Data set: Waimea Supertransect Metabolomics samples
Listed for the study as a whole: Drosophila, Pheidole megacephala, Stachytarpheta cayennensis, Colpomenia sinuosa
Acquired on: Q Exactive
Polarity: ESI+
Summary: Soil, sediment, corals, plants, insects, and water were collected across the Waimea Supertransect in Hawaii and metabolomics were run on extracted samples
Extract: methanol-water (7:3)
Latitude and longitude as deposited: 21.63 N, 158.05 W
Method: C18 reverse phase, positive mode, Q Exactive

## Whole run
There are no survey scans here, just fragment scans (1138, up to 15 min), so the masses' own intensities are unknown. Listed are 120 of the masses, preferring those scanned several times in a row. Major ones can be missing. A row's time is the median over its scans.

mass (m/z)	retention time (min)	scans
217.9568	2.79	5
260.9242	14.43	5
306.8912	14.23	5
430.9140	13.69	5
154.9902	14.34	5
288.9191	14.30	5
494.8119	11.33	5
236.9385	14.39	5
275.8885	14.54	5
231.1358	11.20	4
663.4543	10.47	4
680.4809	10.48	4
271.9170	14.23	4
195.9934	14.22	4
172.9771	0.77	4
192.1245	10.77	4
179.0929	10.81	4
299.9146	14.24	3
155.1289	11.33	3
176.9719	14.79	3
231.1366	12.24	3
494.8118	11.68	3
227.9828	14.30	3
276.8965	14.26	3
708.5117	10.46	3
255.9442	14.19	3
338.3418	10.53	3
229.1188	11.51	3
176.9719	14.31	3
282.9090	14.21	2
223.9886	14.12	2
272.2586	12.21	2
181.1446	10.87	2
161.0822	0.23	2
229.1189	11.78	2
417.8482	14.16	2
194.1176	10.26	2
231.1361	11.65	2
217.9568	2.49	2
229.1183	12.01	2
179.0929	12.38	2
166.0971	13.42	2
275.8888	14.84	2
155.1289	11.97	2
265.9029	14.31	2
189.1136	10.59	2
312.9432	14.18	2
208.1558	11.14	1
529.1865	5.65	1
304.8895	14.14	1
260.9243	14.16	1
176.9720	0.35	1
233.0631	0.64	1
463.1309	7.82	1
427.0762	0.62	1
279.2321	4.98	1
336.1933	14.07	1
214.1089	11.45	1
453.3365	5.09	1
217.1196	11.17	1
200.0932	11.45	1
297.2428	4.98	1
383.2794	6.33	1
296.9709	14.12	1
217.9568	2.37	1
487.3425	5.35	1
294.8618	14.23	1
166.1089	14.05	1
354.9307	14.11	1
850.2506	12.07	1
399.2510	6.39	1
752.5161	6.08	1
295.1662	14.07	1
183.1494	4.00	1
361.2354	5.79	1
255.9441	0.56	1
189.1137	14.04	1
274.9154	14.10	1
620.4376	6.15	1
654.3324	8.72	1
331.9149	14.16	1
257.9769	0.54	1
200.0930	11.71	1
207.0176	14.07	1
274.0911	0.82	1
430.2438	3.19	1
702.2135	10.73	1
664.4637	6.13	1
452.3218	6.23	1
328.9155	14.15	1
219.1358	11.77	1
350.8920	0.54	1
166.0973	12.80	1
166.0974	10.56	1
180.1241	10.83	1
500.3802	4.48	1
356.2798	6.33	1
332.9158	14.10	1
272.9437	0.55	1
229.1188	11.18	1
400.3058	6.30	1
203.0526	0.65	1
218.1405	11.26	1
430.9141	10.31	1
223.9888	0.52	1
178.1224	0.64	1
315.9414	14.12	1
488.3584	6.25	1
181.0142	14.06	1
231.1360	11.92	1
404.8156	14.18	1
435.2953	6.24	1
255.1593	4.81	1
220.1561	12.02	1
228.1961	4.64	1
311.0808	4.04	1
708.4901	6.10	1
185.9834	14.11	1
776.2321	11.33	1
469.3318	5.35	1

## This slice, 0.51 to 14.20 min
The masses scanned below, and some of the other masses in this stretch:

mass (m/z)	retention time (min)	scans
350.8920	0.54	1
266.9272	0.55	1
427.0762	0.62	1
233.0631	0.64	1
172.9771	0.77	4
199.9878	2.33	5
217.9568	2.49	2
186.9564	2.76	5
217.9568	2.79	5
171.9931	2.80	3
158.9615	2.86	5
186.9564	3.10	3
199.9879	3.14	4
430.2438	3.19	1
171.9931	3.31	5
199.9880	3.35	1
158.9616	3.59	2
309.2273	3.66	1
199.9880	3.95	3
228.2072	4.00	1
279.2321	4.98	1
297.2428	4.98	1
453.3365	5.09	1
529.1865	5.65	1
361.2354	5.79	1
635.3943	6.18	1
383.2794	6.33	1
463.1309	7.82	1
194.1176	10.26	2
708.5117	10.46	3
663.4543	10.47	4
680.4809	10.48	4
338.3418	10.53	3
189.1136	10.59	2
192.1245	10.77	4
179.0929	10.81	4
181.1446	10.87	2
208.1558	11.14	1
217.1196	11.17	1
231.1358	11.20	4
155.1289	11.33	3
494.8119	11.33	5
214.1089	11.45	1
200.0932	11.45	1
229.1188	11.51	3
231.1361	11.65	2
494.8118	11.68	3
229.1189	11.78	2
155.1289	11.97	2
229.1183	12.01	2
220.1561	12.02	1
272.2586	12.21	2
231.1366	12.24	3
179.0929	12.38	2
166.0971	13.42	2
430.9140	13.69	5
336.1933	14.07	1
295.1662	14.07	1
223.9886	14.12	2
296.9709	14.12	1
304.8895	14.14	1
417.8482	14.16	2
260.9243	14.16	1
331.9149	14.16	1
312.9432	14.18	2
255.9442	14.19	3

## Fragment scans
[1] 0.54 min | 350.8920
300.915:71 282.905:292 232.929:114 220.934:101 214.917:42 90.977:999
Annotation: Reads as inorganic or metal-containing ion.

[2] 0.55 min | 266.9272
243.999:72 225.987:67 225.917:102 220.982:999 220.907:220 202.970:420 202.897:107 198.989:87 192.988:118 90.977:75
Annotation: Reads as inorganic or metal-containing ion.

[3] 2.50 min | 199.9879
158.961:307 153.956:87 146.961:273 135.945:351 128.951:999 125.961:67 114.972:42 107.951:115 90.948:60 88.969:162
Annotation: Reads as inorganic or metal-containing ion.

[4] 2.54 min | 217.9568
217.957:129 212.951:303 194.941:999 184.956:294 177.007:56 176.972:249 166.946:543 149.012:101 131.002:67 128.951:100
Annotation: Reads as inorganic or metal-containing ion.

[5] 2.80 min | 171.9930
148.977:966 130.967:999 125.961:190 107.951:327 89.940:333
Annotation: Reads as inorganic or metal-containing ion.

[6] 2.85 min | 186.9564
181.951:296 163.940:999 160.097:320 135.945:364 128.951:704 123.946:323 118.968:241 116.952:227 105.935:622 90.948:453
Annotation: Reads as inorganic or metal-containing ion.

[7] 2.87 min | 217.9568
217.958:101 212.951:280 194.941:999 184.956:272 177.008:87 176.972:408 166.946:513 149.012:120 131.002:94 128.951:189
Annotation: Reads as inorganic or metal-containing ion.

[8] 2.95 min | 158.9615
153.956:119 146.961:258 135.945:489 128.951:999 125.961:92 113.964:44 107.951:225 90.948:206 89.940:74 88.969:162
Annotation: Reads as salt cluster ion.

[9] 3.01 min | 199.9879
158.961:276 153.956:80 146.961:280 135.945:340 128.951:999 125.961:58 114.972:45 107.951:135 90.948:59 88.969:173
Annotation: Reads as inorganic or metal-containing ion.

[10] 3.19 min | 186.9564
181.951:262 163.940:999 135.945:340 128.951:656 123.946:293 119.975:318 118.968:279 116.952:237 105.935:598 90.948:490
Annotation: Reads as inorganic or metal-containing ion.

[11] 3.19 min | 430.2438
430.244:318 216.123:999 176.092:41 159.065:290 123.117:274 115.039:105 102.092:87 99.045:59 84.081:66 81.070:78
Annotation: [M+H]+ of C21H35NO8, probably COC(=O)CCC(=O)OCCN1C(C)(C)CC(OC(=O)CCC(=O)OC)CC1(C)C. Likely class: Carboxylic acids and derivatives.
Annotated peaks:
- m/z 81.070 C6H9+
- m/z 84.081 C5H10N+ tetrahydropyridinium (piperidine type)
- m/z 99.045 C5H7O2+
- m/z 102.092 C5H12NO+
- m/z 115.039 C5H7O3+ from *C(=O)CCC(=O)OC
- m/z 123.117 C9H15+
- m/z 159.065 C7H11O4+ from *CCOC(=O)CCC(=O)OC
- m/z 176.092 C7H14NO4+
- m/z 216.123 C10H18NO4+
- m/z 430.244 precursor
Chance of each structure for C21H35NO8 [M+H]+:
- COC(=O)CCC(=O)OCCN1C(C)(C)CC(OC(=O)CCC(=O)OC)CC1(C)C (77%)
- other (23%)

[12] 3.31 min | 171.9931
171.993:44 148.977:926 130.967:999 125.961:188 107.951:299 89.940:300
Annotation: Reads as inorganic or metal-containing ion.

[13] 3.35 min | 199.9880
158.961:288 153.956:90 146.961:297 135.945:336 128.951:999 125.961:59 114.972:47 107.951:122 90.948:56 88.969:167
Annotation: Reads as inorganic or metal-containing ion.

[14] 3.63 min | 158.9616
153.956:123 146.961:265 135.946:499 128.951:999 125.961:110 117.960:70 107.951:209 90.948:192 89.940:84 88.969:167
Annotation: Reads as salt cluster ion.

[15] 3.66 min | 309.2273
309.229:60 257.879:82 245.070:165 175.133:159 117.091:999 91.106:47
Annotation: [M+H]+ of C15H32O6; best candidate, uncertain: PPG (5), CC(O)COC(C)COC(C)COC(C)COC(C)CO. Likely class: Organooxygen compounds.
Annotated peaks:
- m/z 117.091 C6H13O2+
- m/z 175.133 C9H19O3+
- m/z 309.229 precursor
Chance of each structure for C15H32O6 [M+H]+:
- PPG (5), CC(O)COC(C)COC(C)COC(C)COC(C)CO (65%)
- CC(O)COC(C)COCC(C)OCC(C)OCC(C)O (9%)
- CC(O)COCC(C)OC(C)COCC(C)OC(C)CO (7%)
- CC(O)COCCOCCCCOCC(C)OCC(C)O (4%)
- other (15%)

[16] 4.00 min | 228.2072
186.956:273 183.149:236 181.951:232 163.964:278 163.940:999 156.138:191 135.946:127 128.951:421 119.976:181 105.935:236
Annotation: Reads as inorganic or metal-containing ion.

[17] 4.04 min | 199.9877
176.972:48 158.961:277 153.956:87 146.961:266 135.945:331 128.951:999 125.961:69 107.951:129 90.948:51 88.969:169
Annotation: Reads as inorganic or metal-containing ion.

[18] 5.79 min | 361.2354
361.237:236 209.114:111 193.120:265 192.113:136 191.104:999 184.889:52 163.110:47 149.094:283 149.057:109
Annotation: Likely formula C20H34O4 ([M+Na]+, ion C20H34NaO4+).
Annotated peaks:
- m/z 149.057 C7H10NaO2+
- m/z 149.094 C8H14NaO+
- m/z 163.110 C9H16NaO+
- m/z 191.104 C10H16NaO2+
- m/z 193.120 C10H18NaO2+
- m/z 361.237 precursor

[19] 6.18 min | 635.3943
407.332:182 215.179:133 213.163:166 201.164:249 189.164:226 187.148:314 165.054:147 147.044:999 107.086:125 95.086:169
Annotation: Likely formula C39H54O7 ([M+H]+, ion C39H55O7+). Likely class: Prenol lipids.
Annotated peaks:
- m/z 95.086 C7H11+
- m/z 107.086 C8H11+
- m/z 147.044 C9H7O2+
- m/z 187.148 C14H19+
- m/z 189.164 C14H21+
- m/z 201.164 C15H21+
- m/z 215.179 C16H23+
- m/z 407.332 C29H43O+
Chance of each structure for C39H54O7 [M+H]+:
- 3-O-trans-p-coumaroyltormentic acid, CC1CCC2(C(=O)O)CCC3(C)C(=CCC4C5(C)CC(O)C(OC(=O)C=Cc6ccc(O)cc6)C(C)(C)C5CCC43C)C2C1(C)O (17%)
- 3-O-Coumaroylarjunolic acid, CC1(C)CCC2(C(=O)O)CCC3(C)C(=CCC4C5(C)CC(O)C(OC(=O)C=Cc6ccc(O)cc6)C(C)(CO)C5CCC43C)C2C1 (4%)
- CC1(C)CCC2(C(=O)O)CCC3(C)C(=CCC4C5(C)CC(O)C(O)C(C)(COC(=O)C=Cc6ccc(O)cc6)C5CCC43C)C2C1 (4%)
- 3-O-Coumaroylasiatic acid, CC1CCC2(C(=O)O)CCC3(C)C(=CCC4C5(C)CC(O)C(OC(=O)C=Cc6ccc(O)cc6)C(C)(CO)C5CCC43C)C2C1C (3%)
- other (72%)

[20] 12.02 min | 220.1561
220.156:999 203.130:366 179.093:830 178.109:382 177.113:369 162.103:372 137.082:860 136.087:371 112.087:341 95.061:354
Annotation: Best ion formula, uncertain: C11H18N5+.
Annotated peaks:
- m/z 95.061 C5H7N2+
- m/z 112.087 C5H10N3+
- m/z 136.087 C7H10N3+ loss of C4H8N2
- m/z 137.082 C6H9N4+ loss of C5H9N
- m/z 162.103 C9H12N3+ loss of C2H6N2
- m/z 178.109 C8H12N5+ loss of C3H6
- m/z 203.130 C11H15N4+ loss of NH3
- m/z 220.156 precursor

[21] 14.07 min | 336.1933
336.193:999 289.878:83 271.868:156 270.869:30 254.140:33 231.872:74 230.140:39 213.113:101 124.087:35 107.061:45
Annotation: Best ion formula, uncertain: C18H22N7+. This ion alone may not settle the call.

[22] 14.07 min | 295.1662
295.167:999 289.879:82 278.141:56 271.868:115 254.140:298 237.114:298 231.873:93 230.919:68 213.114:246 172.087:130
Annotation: Ion formula C16H19N6+; adduct and structure open. A better scan would help confirm this.
Annotated peaks:
- m/z 172.087 C10H10N3+
- m/z 213.114 C12H13N4+ loss of C4H6N2
- m/z 237.114 C14H13N4+ loss of C2H6N2
- m/z 278.141 C16H16N5+ loss of NH3
- m/z 295.167 precursor

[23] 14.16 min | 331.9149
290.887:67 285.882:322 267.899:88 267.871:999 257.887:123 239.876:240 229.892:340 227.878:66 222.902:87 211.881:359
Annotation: Reads as inorganic or metal-containing ion.

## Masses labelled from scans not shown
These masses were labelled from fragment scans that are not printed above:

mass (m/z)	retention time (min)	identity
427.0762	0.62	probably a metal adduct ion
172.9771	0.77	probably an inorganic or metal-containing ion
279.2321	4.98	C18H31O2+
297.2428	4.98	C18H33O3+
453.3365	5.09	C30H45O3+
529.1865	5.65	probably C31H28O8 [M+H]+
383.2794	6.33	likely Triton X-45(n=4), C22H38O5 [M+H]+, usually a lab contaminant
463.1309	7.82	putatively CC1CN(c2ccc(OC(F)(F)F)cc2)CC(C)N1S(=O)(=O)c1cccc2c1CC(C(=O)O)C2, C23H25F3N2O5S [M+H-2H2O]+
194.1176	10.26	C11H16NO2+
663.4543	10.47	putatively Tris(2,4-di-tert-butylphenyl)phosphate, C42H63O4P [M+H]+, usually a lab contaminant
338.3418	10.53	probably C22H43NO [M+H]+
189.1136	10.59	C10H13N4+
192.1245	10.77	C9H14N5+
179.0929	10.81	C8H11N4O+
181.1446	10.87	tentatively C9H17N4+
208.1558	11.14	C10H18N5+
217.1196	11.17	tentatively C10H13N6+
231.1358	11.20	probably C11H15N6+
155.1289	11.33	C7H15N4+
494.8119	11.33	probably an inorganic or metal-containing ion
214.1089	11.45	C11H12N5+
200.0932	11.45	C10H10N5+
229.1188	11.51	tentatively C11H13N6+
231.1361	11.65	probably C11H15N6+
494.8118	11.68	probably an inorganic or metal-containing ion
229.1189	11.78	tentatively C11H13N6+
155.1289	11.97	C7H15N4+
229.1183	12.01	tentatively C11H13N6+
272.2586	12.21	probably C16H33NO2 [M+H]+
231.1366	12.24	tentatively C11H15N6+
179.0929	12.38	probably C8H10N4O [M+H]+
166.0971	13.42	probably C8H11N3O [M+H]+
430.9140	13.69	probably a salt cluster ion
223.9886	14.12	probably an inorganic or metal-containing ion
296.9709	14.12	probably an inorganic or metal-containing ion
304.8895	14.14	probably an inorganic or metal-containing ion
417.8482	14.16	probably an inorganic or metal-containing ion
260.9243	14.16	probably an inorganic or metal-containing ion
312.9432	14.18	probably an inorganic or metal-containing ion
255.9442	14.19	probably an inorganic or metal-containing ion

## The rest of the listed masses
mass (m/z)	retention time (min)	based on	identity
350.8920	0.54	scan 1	probably an inorganic or metal-containing ion
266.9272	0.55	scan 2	probably an inorganic or metal-containing ion
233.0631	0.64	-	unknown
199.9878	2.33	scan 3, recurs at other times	probably an inorganic or metal-containing ion (perhaps background, or a peak's tail)
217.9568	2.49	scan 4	probably an inorganic or metal-containing ion
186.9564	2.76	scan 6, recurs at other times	probably an inorganic or metal-containing ion (perhaps background, or a peak's tail)
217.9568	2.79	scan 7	probably an inorganic or metal-containing ion
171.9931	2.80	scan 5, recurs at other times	probably an inorganic or metal-containing ion (perhaps background, or a peak's tail)
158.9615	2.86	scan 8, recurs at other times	probably a salt cluster ion (perhaps background, or a peak's tail)
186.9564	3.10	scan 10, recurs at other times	probably an inorganic or metal-containing ion (perhaps background, or a peak's tail)
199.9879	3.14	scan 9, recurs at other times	probably an inorganic or metal-containing ion (perhaps background, or a peak's tail)
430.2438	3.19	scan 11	likely COC(=O)CCC(=O)OCCN1C(C)(C)CC(OC(=O)CCC(=O)OC)CC1(C)C, C21H35NO8 [M+H]+, usually a lab contaminant
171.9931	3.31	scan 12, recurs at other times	probably an inorganic or metal-containing ion (perhaps background, or a peak's tail)
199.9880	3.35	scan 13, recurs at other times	probably an inorganic or metal-containing ion (perhaps background, or a peak's tail)
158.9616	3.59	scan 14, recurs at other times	probably a salt cluster ion (perhaps background, or a peak's tail)
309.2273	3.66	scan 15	tentatively PPG (5), C15H32O6 [M+H]+, usually a lab contaminant
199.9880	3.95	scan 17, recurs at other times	probably an inorganic or metal-containing ion (perhaps background, or a peak's tail)
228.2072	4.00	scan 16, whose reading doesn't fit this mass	unknown
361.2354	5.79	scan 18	probably C20H34O4 [M+Na]+
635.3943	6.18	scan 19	probably C39H54O7 [M+H]+
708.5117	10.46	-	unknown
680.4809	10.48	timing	probably [M+NH4]+ of the molecule that gives 663.4543 (putatively Tris(2,4-di-tert-butylphenyl)phosphate), usually a lab contaminant
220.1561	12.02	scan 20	tentatively C11H18N5+
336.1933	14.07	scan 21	tentatively C18H22N7+
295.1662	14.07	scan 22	probably C16H19N6+
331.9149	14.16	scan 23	probably an inorganic or metal-containing ion

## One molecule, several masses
- At 10.47 min, 2 masses probably come from one molecule, putatively Tris(2,4-di-tert-butylphenyl)phosphate (C42H63O4P), usually a lab contaminant: 663.4543 [M+H]+ and 680.4809 [M+NH4]+.